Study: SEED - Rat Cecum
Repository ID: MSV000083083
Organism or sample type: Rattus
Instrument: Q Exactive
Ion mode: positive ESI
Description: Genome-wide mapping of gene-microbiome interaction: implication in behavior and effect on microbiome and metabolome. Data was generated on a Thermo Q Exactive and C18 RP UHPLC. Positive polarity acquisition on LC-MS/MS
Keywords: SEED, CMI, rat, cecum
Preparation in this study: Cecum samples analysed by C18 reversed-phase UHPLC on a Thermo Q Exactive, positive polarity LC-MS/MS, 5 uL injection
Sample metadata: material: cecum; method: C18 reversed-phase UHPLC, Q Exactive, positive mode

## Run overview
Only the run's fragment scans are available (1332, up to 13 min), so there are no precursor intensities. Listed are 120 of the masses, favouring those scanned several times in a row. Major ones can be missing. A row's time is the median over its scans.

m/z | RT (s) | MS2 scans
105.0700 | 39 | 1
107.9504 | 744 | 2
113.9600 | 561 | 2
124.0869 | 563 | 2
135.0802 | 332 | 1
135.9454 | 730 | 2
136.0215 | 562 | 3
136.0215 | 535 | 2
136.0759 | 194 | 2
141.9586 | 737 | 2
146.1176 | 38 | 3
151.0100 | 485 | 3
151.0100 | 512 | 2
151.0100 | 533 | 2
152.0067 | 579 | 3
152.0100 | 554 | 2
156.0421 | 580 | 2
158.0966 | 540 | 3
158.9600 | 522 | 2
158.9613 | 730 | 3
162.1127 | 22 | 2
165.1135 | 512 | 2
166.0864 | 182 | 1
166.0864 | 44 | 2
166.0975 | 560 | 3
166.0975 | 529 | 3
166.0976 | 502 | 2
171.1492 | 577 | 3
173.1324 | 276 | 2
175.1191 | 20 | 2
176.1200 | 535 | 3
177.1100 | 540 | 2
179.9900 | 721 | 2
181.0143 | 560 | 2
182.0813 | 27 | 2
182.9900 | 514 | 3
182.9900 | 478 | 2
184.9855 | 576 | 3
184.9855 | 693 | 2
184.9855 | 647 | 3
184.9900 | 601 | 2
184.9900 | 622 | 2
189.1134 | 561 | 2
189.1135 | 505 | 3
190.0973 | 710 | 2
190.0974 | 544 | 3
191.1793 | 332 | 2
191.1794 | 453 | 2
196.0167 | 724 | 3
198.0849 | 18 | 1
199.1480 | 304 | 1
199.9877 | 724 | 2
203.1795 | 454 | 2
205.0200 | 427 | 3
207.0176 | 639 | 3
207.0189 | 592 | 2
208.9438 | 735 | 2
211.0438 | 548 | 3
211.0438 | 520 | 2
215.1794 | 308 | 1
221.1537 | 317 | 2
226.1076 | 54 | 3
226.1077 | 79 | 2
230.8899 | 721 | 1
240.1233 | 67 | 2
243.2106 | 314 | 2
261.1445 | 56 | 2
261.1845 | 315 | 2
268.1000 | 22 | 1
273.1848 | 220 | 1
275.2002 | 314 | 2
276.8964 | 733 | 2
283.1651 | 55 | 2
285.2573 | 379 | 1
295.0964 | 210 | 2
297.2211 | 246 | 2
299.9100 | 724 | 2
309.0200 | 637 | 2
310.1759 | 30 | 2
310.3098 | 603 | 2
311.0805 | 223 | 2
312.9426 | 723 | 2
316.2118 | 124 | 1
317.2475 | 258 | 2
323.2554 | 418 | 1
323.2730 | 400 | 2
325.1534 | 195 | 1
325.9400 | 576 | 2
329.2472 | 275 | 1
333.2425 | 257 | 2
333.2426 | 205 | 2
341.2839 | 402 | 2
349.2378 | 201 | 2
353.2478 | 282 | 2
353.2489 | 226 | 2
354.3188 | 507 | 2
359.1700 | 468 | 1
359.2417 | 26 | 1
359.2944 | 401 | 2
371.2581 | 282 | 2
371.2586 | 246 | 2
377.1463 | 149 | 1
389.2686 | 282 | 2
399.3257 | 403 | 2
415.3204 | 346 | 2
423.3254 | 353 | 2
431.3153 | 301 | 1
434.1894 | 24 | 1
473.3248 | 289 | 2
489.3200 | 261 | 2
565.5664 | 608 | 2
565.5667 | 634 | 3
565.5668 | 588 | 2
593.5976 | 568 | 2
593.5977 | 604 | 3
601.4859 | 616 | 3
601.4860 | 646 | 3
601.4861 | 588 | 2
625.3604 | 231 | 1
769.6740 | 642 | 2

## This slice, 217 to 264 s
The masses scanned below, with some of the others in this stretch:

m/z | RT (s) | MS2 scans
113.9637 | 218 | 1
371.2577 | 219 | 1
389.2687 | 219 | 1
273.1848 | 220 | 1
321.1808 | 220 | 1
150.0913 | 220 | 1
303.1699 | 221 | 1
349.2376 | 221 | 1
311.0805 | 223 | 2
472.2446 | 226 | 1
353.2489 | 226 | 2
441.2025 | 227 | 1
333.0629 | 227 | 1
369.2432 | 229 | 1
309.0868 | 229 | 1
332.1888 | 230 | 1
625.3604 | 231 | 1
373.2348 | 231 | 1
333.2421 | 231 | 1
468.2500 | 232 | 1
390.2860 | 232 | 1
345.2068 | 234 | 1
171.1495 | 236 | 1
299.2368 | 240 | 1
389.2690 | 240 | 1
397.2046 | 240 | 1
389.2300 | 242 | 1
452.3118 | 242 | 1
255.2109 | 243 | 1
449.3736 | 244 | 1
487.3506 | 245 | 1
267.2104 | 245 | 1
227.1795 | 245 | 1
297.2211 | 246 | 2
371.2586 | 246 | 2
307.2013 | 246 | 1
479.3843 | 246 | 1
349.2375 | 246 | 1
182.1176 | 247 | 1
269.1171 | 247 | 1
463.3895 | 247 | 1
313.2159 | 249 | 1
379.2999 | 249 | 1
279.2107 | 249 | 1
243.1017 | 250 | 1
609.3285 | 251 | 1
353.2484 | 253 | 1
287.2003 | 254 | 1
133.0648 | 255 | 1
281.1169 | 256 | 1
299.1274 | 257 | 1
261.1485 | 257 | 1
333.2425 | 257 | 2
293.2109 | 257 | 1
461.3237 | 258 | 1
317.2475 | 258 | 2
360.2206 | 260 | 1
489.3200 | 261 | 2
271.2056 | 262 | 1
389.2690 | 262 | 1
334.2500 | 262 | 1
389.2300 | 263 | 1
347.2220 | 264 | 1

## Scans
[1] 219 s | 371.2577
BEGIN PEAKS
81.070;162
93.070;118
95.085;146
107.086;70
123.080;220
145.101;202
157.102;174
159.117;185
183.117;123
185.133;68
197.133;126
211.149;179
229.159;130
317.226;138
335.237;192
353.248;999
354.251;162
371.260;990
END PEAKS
Level 3: related to the [M+H-2H2O]+ ion of 6a,12a-Dihydroxylithocholic acid, CC(CCC(=O)O)C1CCC2C3CC(O)C4CC(O)CCC4(C)C3CC(O)C12C, with -H2 (-2.0157 Da). That gives C24H35O3+. The formula is firmer than the structure.
Annotated peaks: 371.260 C24H35O3+ precursor; 353.248 C24H33O2+; 335.237 C24H31O+; 317.226 C24H29+; 229.159 C16H21O+; 211.149 C16H19+; 197.133 C15H17+; 185.133 C14H17+; 183.117 C14H15+; 159.117 C12H15+; 157.102 C12H13+; 145.101 C11H13+; 107.086 C8H11+; 95.085 C7H11+; 93.070 C7H9+

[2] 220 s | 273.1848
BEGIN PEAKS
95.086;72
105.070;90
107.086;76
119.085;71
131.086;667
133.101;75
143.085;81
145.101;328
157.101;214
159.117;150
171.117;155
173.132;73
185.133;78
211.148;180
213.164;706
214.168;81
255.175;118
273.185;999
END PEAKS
Composition C18H25O2+; not identified further.
Annotated peaks: 273.185 C18H25O2+ precursor; 255.175 C18H23O+; 213.164 C16H21+; 211.148 C16H19+; 185.133 C14H17+; 173.132 C13H17+; 171.117 C13H15+; 159.117 C12H15+; 157.101 C12H13+; 145.101 C11H13+; 143.085 C11H11+; 133.101 C10H13+; 131.086 C10H11+; 119.085 C9H11+; 107.086 C8H11+; 105.070 C8H9+; 95.086 C7H11+

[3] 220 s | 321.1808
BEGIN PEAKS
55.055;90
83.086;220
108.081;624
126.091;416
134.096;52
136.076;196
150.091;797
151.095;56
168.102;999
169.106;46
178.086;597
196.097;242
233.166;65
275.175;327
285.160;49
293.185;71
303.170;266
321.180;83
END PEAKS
Ion C17H25N2O4+, likely [M+H]+ of C17H24N2O4; structure open.
Annotated peaks: 321.180 C17H25N2O4+ precursor; 303.170 C17H23N2O3+; 293.185 C16H25N2O3+; 285.160 C17H21N2O2+; 275.175 C16H23N2O2+; 233.166 C14H21N2O+; 196.097 C10H14NO3+; 178.086 C10H12NO2+; 168.102 C9H14NO2+; 150.091 C9H12NO+; 136.076 C8H10NO+; 134.096 C9H12N+; 126.091 C7H12NO+; 108.081 C7H10N+; 83.086 C6H11+; 55.055 C4H7+

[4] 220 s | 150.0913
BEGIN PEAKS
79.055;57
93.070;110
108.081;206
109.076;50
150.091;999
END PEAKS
Ion C9H12NO+, likely [M+H]+ of C9H11NO; structure open.
Chance of each structure for C9H11NO [M+H]+: N-(cyclohexa-2,4-dien-1-ylidenemethyl)acetamide, CC(=O)NC=C1C=CC=CC1 (0.11); 1-(5-methyl-2-azabicyclo[3.2.0]hepta-3,6-dien-2-yl)ethanone, CC(=O)N1C=CC2(C)C=CC12 (0.07); 2`-Methylacetanilide, CC(=O)Nc1ccccc1C (0.06); 3'-Methylacetanilide, CC(=O)Nc1cccc(C)c1 (0.04); 3-ethenyl-1-azabicyclo[4.2.0]oct-3-en-8-one, C=CC1=CCC2CC(=O)N2C1 (0.03); none of these (0.69)
Annotated peaks: 150.091 C9H12NO+ precursor; 108.081 C7H10N+; 93.070 C7H9+; 79.055 C6H7+

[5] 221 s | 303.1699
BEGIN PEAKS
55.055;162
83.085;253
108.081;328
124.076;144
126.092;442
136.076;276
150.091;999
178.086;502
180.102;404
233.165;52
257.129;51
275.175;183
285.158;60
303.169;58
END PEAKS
Appears at about the same time as scan 3, and together they fit one molecule, C17H24N2O4, as [M+H]+ there and [M+H-H2O]+ here. So this ion is probably C17H23N2O3+.
Annotated peaks: 303.169 C17H23N2O3+ precursor; 275.175 C16H23N2O2+; 257.129 C15H17N2O2+; 233.165 C14H21N2O+; 180.102 C10H14NO2+; 178.086 C10H12NO2+; 150.091 C9H12NO+; 136.076 C8H10NO+; 126.092 C7H12NO+; 124.076 C7H10NO+; 108.081 C7H10N+; 83.085 C6H11+; 55.055 C4H7+

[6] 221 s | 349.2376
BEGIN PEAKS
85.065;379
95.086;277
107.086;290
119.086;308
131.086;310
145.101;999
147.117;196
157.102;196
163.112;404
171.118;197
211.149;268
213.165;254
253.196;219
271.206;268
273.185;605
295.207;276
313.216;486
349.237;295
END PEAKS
Ion C21H33O4+, likely [M+H]+ of C21H32O4; structure open.
Chance of each structure for C21H32O4 [M+H]+: CC(=O)C1CCC2(O)C1(C)CCC1C34CCC(O)CC3CCC12OC4 (0.06); CC(=O)C1(O)CCC2C3CCC4CC(O)CCC4(C)C3C(=O)CC21C (0.05); Alfadolone, CC12CC(=O)C3C(CCC4CC(O)CCC43C)C1CCC2C(=O)CO (0.04); CC(=O)C1CCC2C3CCC4CC(O)C(O)CC4(C)C3C(=O)CC12C (0.03); none of these (0.82)
Annotated peaks: 349.237 C21H33O4+ precursor; 313.216 C21H29O2+; 295.207 C21H27O+; 273.185 C18H25O2+; 271.206 C19H27O+; 253.196 C19H25+; 171.118 C13H15+; 163.112 C11H15O+; 157.102 C12H13+; 147.117 C11H15+; 145.101 C11H13+; 131.086 C10H11+; 119.086 C9H11+; 107.086 C8H11+; 95.086 C7H11+; 85.065 C5H9O+

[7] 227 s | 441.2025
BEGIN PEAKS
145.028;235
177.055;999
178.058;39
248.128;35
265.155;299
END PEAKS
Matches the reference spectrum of Diferuloyl putrescine. Formula C24H28N2O6, ion [M+H]+, structure N(CCCCNC(=O)C=Cc1ccc(O)c(OC)c1)C(=O)C=Cc1ccc(O)c(OC)c1.
Annotated peaks: 265.155 C14H21N2O3+; 248.128 C14H18NO3+; 177.055 C10H9O3+ feruloyl acylium; 145.028 C9H5O2+

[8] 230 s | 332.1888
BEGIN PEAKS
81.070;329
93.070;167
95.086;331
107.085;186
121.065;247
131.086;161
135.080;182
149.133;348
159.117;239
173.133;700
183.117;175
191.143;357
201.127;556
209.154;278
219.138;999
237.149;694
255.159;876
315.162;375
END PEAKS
Composition C16H30NO4S+; not identified further.
Annotated peaks: 315.162 C16H27O4S+; 255.159 C14H23O4+; 237.149 C14H21O3+; 219.138 C14H19O2+; 209.154 C13H21O2+; 201.127 C14H17O+; 191.143 C13H19O+; 183.117 C14H15+; 173.133 C13H17+; 159.117 C12H15+; 149.133 C11H17+; 135.080 C9H11O+; 131.086 C10H11+; 121.065 C8H9O+; 107.085 C8H11+; 95.086 C7H11+; 93.070 C7H9+; 81.070 C6H9+

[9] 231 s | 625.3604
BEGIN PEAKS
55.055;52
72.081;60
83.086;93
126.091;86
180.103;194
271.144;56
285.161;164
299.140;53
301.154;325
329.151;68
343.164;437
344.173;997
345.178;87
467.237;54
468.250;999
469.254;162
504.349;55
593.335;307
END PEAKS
Ion C34H49N4O7+, likely [M+H]+ of C34H48N4O7; structure open.
Annotated peaks: 593.335 C33H45N4O6+; 504.349 C33H46NO3+; 468.250 C26H34N3O5+; 344.173 C19H24N2O4+•; 343.164 C19H23N2O4+; 271.144 C16H19N2O2+; 126.091 C7H12NO+; 83.086 C6H11+; 72.081 C4H10N+; 55.055 C4H7+

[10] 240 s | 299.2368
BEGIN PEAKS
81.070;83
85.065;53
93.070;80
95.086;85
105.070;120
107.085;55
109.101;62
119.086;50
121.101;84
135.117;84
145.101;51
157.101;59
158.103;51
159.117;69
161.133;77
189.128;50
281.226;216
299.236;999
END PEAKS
Composition C21H31O+; not identified further.
Annotated peaks: 299.236 C21H31O+ precursor; 281.226 C21H29+; 189.128 C13H17O+; 161.133 C12H17+; 159.117 C12H15+; 157.101 C12H13+; 145.101 C11H13+; 135.117 C10H15+; 121.101 C9H13+; 119.086 C9H11+; 109.101 C8H13+; 107.085 C8H11+; 105.070 C8H9+; 95.086 C7H11+; 93.070 C7H9+; 85.065 C5H9O+; 81.070 C6H9+

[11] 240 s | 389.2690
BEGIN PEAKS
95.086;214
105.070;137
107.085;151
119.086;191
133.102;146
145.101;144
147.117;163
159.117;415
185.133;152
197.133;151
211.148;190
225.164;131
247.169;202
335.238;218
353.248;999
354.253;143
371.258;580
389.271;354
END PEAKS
Composition C24H37O4+; not identified further. Likely class: Steroids and steroid derivatives.
Annotated peaks: 389.271 C24H37O4+ precursor; 371.258 C24H35O3+; 353.248 C24H33O2+; 335.238 C24H31O+; 247.169 C16H23O2+; 225.164 C17H21+; 211.148 C16H19+; 197.133 C15H17+; 185.133 C14H17+; 159.117 C12H15+; 147.117 C11H15+; 145.101 C11H13+; 133.102 C10H13+; 119.086 C9H11+; 107.085 C8H11+; 105.070 C8H9+; 95.086 C7H11+

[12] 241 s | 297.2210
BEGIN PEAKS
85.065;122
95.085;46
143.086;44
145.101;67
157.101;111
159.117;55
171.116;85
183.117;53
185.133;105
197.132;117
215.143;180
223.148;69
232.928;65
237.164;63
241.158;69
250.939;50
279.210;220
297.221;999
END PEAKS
Composition C21H29O+; not identified further.
Annotated peaks: 297.221 C21H29O+ precursor; 279.210 C21H27+; 241.158 C17H21O+; 237.164 C18H21+; 223.148 C17H19+; 215.143 C15H19O+; 197.132 C15H17+; 185.133 C14H17+; 183.117 C14H15+; 171.116 C13H15+; 159.117 C12H15+; 157.101 C12H13+; 145.101 C11H13+; 143.086 C11H11+; 95.085 C7H11+; 85.065 C5H9O+

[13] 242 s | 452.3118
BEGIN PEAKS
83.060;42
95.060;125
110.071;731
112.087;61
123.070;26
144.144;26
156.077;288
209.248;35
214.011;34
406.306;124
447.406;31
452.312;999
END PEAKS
Ion C24H42N3O5+, likely [M+H]+ of C24H41N3O5; structure open.
Chance of each structure for C24H41N3O5 [M+H]+: O=C(O)CCCCCCCCCCCCCCCCC(=O)NC(Cc1cnc[nH]1)C(=O)O (in silico) (0.09); O=C(CCCCCCCC1OC1CCCCCCCCO)NC(Cc1cnc[nH]1)C(=O)O (in silico) (0.05); none of these (0.86)
Annotated peaks: 452.312 C24H42N3O5+ precursor; 406.306 C23H40N3O3+; 156.077 C6H10N3O2+; 112.087 C5H10N3+; 110.071 C5H8N3+; 95.060 C5H7N2+; 83.060 C4H7N2+

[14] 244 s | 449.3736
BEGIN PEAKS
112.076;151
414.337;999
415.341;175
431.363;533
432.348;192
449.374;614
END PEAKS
Ion C27H49N2O3+, likely [M+H]+ of C27H48N2O3; structure open. Likely class: Steroids and steroid derivatives.
Chance of each structure for C27H48N2O3 [M+H]+: CC(CCC(=O)NCCCN)C1CCC2C3CC(O)C4CC(O)CCC4(C)C3CCC12C (in silico) (0.11); CC(CCC(=O)NCCCN)C1CCC2C3CCC4CC(O)CCC4(C)C3CC(O)C12C (in silico) (0.09); none of these (0.80)
Annotated peaks: 449.374 C27H49N2O3+ precursor; 432.348 C27H46NO3+; 431.363 C27H47N2O2+; 414.337 C27H44NO2+; 112.076 C6H10NO+

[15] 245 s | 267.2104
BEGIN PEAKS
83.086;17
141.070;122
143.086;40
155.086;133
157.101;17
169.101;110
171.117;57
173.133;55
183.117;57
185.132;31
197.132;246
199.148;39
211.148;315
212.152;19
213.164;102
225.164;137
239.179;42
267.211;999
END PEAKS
Composition C20H27+; not identified further.
Annotated peaks: 267.211 C20H27+ precursor; 239.179 C18H23+; 225.164 C17H21+; 213.164 C16H21+; 211.148 C16H19+; 199.148 C15H19+; 197.132 C15H17+; 185.132 C14H17+; 183.117 C14H15+; 173.133 C13H17+; 171.117 C13H15+; 169.101 C13H13+; 157.101 C12H13+; 155.086 C12H11+; 143.086 C11H11+; 141.070 C11H9+; 83.086 C6H11+

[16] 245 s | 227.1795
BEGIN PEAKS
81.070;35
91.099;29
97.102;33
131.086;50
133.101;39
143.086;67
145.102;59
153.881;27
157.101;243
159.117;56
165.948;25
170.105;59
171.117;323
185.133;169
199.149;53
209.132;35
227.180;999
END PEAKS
Composition C17H23+; not identified further.
Chance of each structure for C17H24O [M+H-H2O]+: 1,1,4a,6-tetramethyl-3,4,9,9a-tetrahydro-2H-fluoren-9-ol, Cc1ccc2c(c1)C1(C)CCCC(C)(C)C1C2O (0.24); 1,4a,7-trimethyl-2,3,4,9,10,10a-hexahydrophenanthren-1-ol, Cc1ccc2c(c1)CCC1C(C)(O)CCCC21C (0.04); 1,4a,6-trimethyl-2,3,4,9,10,10a-hexahydrophenanthren-1-ol, Cc1ccc2c(c1)C1(C)CCCC(C)(O)C1CC2 (0.04); Cc1ccc2c(c1)CCC(C)(O)CCC1(C)CC21 (0.03); 1,1,4a,9-tetramethyl-2,3,4,9a-tetrahydrofluoren-9-ol, CC1(C)CCCC2(C)c3ccccc3C(C)(O)C12 (0.03); none of these (0.62)
Annotated peaks: 227.180 C17H23+ precursor; 199.149 C15H19+; 185.133 C14H17+; 171.117 C13H15+; 159.117 C12H15+; 157.101 C12H13+; 145.102 C11H13+; 143.086 C11H11+; 133.101 C10H13+; 131.086 C10H11+; 97.102 C7H13+; 81.070 C6H9+

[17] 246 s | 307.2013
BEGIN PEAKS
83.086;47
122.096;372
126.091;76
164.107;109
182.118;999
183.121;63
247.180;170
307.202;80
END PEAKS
Best ion formula, uncertain: C17H27N2O3+.
Annotated peaks: 307.202 C17H27N2O3+ precursor; 247.180 C15H23N2O+; 182.118 C10H16NO2+; 164.107 C10H14NO+; 126.091 C7H12NO+; 122.096 C8H12N+; 83.086 C6H11+

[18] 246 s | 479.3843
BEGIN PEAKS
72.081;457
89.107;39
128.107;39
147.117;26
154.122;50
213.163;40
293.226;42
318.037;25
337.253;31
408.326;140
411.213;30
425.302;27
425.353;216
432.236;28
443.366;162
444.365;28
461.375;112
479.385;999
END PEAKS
Putrescine-CA, CC(CCC(=O)NCCCCN)C1CCC2C3C(O)CC4CC(O)CCC4(C)C3CC(O)C12C or a close isomer (C28H50N2O4, [M+H]+). Likely class: Steroids and steroid derivatives.
Chance of each structure for C28H50N2O4 [M+H]+: Putrescine-CA, CC(CCC(=O)NCCCCN)C1CCC2C3C(O)CC4CC(O)CCC4(C)C3CC(O)C12C (0.24); CC(CCC(=O)NCCCCN)C1C(O)CC2C3C(O)CC4CC(O)CCC4(C)C3CCC21C (in silico) (0.06); none of these (0.70)
Annotated peaks: 479.385 C28H51N2O4+ precursor; 461.375 C28H49N2O3+; 425.353 C28H45N2O+; 408.326 C28H42NO+; 154.122 C9H16NO+; 147.117 C11H15+; 128.107 C7H14NO+; 89.107 C4H13N2+; 72.081 C4H10N+

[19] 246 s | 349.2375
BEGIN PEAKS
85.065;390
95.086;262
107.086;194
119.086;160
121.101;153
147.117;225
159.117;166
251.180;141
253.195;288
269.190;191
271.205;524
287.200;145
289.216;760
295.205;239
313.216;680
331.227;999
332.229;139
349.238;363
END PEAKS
Ion C21H33O4+, likely [M+H]+ of C21H32O4; structure open. Likely class: Steroids and steroid derivatives.
Chance of each structure for C21H32O4 [M+H]+: CC(=O)C1(O)CCC2C3CCC4CC(O)CCC4(C)C3C(=O)CC21C (0.35); CC(=O)C1CCC2C3CCC4CC(O)C(O)CC4(C)C3C(=O)CC12C (0.09); Alfadolone, CC12CC(=O)C3C(CCC4CC(O)CCC43C)C1CCC2C(=O)CO (0.08); CC(=O)C1CCC2C3CCC4CC(=O)C(O)(O)CC4(C)C3CCC12C (0.04); CC(=O)C1CCC2C3CCC4CC5(O)CCC4(C)C3(O5)C(O)CC12C (0.03); none of these (0.41)
Annotated peaks: 349.238 C21H33O4+ precursor; 331.227 C21H31O3+; 313.216 C21H29O2+; 295.205 C21H27O+; 289.216 C19H29O2+; 287.200 C19H27O2+; 271.205 C19H27O+; 269.190 C19H25O+; 253.195 C19H25+; 251.180 C19H23+; 159.117 C12H15+; 147.117 C11H15+; 121.101 C9H13+; 119.086 C9H11+; 107.086 C8H11+; 95.086 C7H11+; 85.065 C5H9O+

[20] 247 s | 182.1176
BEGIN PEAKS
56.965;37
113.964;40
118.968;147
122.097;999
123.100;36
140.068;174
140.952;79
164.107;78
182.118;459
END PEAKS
Ion C10H16NO2+, likely [M+H]+ of C10H15NO2; structure open.
Annotated peaks: 182.118 C10H16NO2+ precursor; 164.107 C10H14NO+; 122.097 C8H12N+

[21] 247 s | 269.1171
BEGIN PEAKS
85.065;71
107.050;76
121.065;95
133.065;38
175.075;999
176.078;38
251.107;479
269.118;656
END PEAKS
Composition C17H17O3+; not identified further.
Annotated peaks: 269.118 C17H17O3+ precursor; 251.107 C17H15O2+; 175.075 C11H11O2+; 121.065 C8H9O+; 107.050 C7H7O+; 85.065 C5H9O+

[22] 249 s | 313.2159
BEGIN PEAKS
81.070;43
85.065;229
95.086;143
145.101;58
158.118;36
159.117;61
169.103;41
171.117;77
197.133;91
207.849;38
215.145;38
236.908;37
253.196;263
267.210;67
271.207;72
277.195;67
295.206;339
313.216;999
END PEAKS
Appears at about the same time as scan 19, and together they fit one molecule, C21H32O4, as [M+H]+ there and [M+H-2H2O]+ here. That would make the ion C21H29O2+.
Annotated peaks: 313.216 C21H29O2+ precursor; 295.206 C21H27O+; 277.195 C21H25+; 253.196 C19H25+; 197.133 C15H17+; 171.117 C13H15+; 159.117 C12H15+; 145.101 C11H13+; 95.086 C7H11+; 85.065 C5H9O+; 81.070 C6H9+

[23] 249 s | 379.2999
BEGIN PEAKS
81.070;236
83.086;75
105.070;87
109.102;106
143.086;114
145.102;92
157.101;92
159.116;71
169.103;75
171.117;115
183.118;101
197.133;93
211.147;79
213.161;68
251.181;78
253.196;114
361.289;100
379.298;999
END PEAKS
Composition C27H39O+; not identified further.
Annotated peaks: 379.298 C27H39O+ precursor; 361.289 C27H37+; 211.147 C16H19+; 197.133 C15H17+; 171.117 C13H15+; 159.116 C12H15+; 157.101 C12H13+; 145.102 C11H13+; 143.086 C11H11+; 109.102 C8H13+; 105.070 C8H9+; 83.086 C6H11+; 81.070 C6H9+

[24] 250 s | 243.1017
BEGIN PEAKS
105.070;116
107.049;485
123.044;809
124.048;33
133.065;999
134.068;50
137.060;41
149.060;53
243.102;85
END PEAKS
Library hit: Equol; C15H14O3; [M+H]+; Oc1ccc(C2COc3cc(O)ccc3C2)cc1.
Annotated peaks: 243.102 C15H15O3+ precursor; 149.060 C9H9O2+; 137.060 C8H9O2+; 133.065 C9H9O+; 123.044 C7H7O2+; 107.049 C7H7O+ hydroxybenzyl; 105.070 C8H9+

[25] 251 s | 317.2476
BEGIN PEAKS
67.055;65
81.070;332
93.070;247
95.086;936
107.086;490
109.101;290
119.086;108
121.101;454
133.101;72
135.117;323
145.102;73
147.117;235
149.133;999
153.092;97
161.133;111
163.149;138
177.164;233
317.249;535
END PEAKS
Composition C21H33O2+; not identified further.
Annotated peaks: 317.249 C21H33O2+ precursor; 177.164 C13H21+; 163.149 C12H19+; 161.133 C12H17+; 153.092 C9H13O2+; 149.133 C11H17+; 147.117 C11H15+; 145.102 C11H13+; 135.117 C10H15+; 133.101 C10H13+; 121.101 C9H13+; 119.086 C9H11+; 109.101 C8H13+; 107.086 C8H11+; 95.086 C7H11+; 93.070 C7H9+; 81.070 C6H9+; 67.055 C5H7+

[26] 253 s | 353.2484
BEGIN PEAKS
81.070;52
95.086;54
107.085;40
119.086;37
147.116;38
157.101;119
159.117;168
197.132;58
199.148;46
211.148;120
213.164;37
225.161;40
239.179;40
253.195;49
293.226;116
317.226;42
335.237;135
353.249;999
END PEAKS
Composition C24H33O2+; not identified further. Likely class: Steroids and steroid derivatives.
Annotated peaks: 353.249 C24H33O2+ precursor; 335.237 C24H31O+; 317.226 C24H29+; 293.226 C22H29+; 253.195 C19H25+; 239.179 C18H23+; 213.164 C16H21+; 211.148 C16H19+; 199.148 C15H19+; 197.132 C15H17+; 159.117 C12H15+; 157.101 C12H13+; 147.116 C11H15+; 119.086 C9H11+; 107.085 C8H11+; 95.086 C7H11+; 81.070 C6H9+

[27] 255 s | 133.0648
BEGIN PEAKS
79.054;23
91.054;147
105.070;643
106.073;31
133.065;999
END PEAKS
Composition C9H9O+; not identified further.
Annotated peaks: 133.065 C9H9O+ precursor; 105.070 C8H9+; 91.054 C7H7+

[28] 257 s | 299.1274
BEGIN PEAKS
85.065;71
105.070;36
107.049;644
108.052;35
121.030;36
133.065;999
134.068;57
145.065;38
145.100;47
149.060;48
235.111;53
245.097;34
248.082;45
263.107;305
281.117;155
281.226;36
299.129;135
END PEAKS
Enterolactone, C18H18O4, [M+H]+, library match (level 2). SMILES O=C1OCC(Cc2cccc(O)c2)C1Cc1cccc(O)c1.
Annotated peaks: 299.129 C18H19O4+ precursor; 281.117 C18H17O3+; 263.107 C18H15O2+; 245.097 C18H13O+; 235.111 C17H15O+; 149.060 C9H9O2+; 145.065 C10H9O+; 133.065 C9H9O+; 107.049 C7H7O+; 105.070 C8H9+

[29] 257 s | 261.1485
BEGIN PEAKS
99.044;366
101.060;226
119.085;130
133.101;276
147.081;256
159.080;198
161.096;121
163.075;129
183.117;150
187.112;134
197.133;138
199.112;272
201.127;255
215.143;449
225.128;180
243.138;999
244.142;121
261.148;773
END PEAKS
Ion C16H21O3+, likely [M+H]+ of C16H20O3; structure open.
Chance of each structure: CC(O)C=CC1C=CC(=O)C1=CCCCCCC(=O)O as [M+H-H2O]+ (0.07); CC=CCC1C=CC(=O)C1=CCC1CCCC(=O)O1 as [M+H]+ (0.05); none of these (0.88)
Annotated peaks: 261.148 C16H21O3+ precursor; 243.138 C16H19O2+; 225.128 C16H17O+; 215.143 C15H19O+; 201.127 C14H17O+; 199.112 C14H15O+; 197.133 C15H17+; 187.112 C13H15O+; 183.117 C14H15+; 163.075 C10H11O2+; 161.096 C11H13O+; 159.080 C11H11O+; 147.081 C10H11O+; 133.101 C10H13+; 119.085 C9H11+; 101.060 C5H9O2+; 99.044 C5H7O2+

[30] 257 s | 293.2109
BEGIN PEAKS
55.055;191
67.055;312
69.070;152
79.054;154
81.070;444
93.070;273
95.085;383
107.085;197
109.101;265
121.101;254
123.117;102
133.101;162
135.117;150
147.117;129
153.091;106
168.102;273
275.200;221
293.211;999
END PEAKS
Composition C18H29O3+; not identified further.
Annotated peaks: 293.211 C18H29O3+ precursor; 275.200 C18H27O2+; 153.091 C9H13O2+; 147.117 C11H15+; 135.117 C10H15+; 133.101 C10H13+; 123.117 C9H15+; 121.101 C9H13+; 109.101 C8H13+; 107.085 C8H11+; 95.085 C7H11+; 93.070 C7H9+; 81.070 C6H9+; 79.054 C6H7+; 69.070 C5H9+; 67.055 C5H7+; 55.055 C4H7+

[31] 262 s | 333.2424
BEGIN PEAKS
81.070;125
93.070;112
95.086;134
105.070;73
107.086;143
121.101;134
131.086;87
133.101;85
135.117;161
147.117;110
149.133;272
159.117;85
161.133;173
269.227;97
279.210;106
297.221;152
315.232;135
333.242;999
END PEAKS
Ion C21H33O3+, likely [M+H]+ of C21H32O3; structure open. Likely class: Steroids and steroid derivatives.
Chance of each structure for C21H32O3 [M+H]+: CC12CCC3C(CCC4CC(O)CCC43C)C1CC=C2C(=O)CO (in silico) (0.10); Alfaxalone, CC(=O)C1CCC2C3CCC4CC(O)CCC4(C)C3C(=O)CC12C (0.07); CC(=O)C1=CC(O)C2C3CCC4CC(O)CCC4(C)C3CCC12C (0.06); CC(=O)C1CC2C3CCC4CC(O)CCC4(C)C3CCC2(C)C1=O (0.04); CC(=O)C12OC1CC1C3CCC4CC(O)CCC4(C)C3CCC12C (0.03); none of these (0.70)
Annotated peaks: 333.242 C21H33O3+ precursor; 315.232 C21H31O2+; 297.221 C21H29O+; 279.210 C21H27+; 269.227 C20H29+; 161.133 C12H17+; 159.117 C12H15+; 149.133 C11H17+; 147.117 C11H15+; 135.117 C10H15+; 133.101 C10H13+; 131.086 C10H11+; 121.101 C9H13+; 107.086 C8H11+; 105.070 C8H9+; 95.086 C7H11+; 93.070 C7H9+; 81.070 C6H9+

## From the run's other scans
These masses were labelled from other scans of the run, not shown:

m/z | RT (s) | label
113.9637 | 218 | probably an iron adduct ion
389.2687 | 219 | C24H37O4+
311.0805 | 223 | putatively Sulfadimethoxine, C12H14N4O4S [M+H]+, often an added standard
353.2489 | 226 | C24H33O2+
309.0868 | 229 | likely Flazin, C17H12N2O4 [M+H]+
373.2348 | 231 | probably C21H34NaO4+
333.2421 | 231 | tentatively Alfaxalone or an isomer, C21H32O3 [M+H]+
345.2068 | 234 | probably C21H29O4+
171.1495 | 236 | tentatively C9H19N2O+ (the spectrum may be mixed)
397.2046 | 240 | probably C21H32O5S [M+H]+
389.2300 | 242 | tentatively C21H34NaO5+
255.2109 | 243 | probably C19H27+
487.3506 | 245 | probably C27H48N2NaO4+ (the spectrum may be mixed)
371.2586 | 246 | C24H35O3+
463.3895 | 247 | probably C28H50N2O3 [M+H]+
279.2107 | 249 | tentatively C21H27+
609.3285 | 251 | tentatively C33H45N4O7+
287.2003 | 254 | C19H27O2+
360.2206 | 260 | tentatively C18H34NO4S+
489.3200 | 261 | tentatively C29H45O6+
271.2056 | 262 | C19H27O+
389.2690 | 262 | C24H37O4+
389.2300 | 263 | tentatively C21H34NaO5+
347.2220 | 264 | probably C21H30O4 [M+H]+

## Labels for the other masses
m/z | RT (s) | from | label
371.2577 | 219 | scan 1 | C24H35O3+
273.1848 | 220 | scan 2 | C18H25O2+
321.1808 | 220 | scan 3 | probably C17H24N2O4 [M+H]+
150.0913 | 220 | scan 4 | probably C9H11NO [M+H]+
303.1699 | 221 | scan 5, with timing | probably [M+H-H2O]+ of the molecule that gives 321.1808 (C17H24N2O4)
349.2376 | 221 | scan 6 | probably C21H32O4 [M+H]+
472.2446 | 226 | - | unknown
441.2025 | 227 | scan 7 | putatively Diferuloyl putrescine, C24H28N2O6 [M+H]+
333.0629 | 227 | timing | probably [M+Na]+ of the molecule that gives 311.0805 (putatively Sulfadimethoxine), often an added standard
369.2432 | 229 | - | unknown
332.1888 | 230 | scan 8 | C16H30NO4S+
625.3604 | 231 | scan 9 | probably C34H48N4O7 [M+H]+
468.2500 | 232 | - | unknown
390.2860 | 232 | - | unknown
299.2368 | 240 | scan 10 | C21H31O+
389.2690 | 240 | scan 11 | C24H37O4+
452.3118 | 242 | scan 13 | probably C24H41N3O5 [M+H]+
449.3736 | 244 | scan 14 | probably C27H48N2O3 [M+H]+
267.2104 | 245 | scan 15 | C20H27+
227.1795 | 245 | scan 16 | C17H23+
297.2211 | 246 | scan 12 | C21H29O+
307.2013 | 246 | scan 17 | tentatively C17H27N2O3+
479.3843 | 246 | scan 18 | Putrescine-CA or an isomer, C28H50N2O4 [M+H]+
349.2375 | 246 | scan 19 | probably C21H32O4 [M+H]+
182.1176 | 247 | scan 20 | probably C10H15NO2 [M+H]+
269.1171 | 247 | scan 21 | C17H17O3+
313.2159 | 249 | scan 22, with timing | probably [M+H-2H2O]+ of the molecule that gives 349.2375 (C21H32O4)
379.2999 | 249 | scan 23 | C27H39O+
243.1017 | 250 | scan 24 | putatively Equol, C15H14O3 [M+H]+
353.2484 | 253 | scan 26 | C24H33O2+
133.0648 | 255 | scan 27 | C9H9O+
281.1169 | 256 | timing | probably [M+H-H2O]+ of the molecule that gives 299.1274 (putatively Enterolactone)
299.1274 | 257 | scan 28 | putatively Enterolactone, C18H18O4 [M+H]+
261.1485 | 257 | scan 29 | probably C16H20O3 [M+H]+
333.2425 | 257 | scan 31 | probably C21H32O3 [M+H]+
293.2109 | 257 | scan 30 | C18H29O3+
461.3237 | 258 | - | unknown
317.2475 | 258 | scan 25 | C21H33O2+
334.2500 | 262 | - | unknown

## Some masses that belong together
- At 220 s, 2 masses probably come from one molecule, C17H24N2O4: 321.1808 [M+H]+ and 303.1699 [M+H-H2O]+.
- At 223 s, 2 masses probably come from one molecule, putatively Sulfadimethoxine (C12H14N4O4S), often an added standard: 311.0805 [M+H]+ and 333.0629 [M+Na]+.
- At 246 s, 2 masses probably come from one molecule, C21H32O4: 349.2375 [M+H]+ and 313.2159 [M+H-2H2O]+.
- At 257 s, 2 masses probably come from one molecule, putatively Enterolactone (C18H18O4): 299.1274 [M+H]+ and 281.1169 [M+H-H2O]+.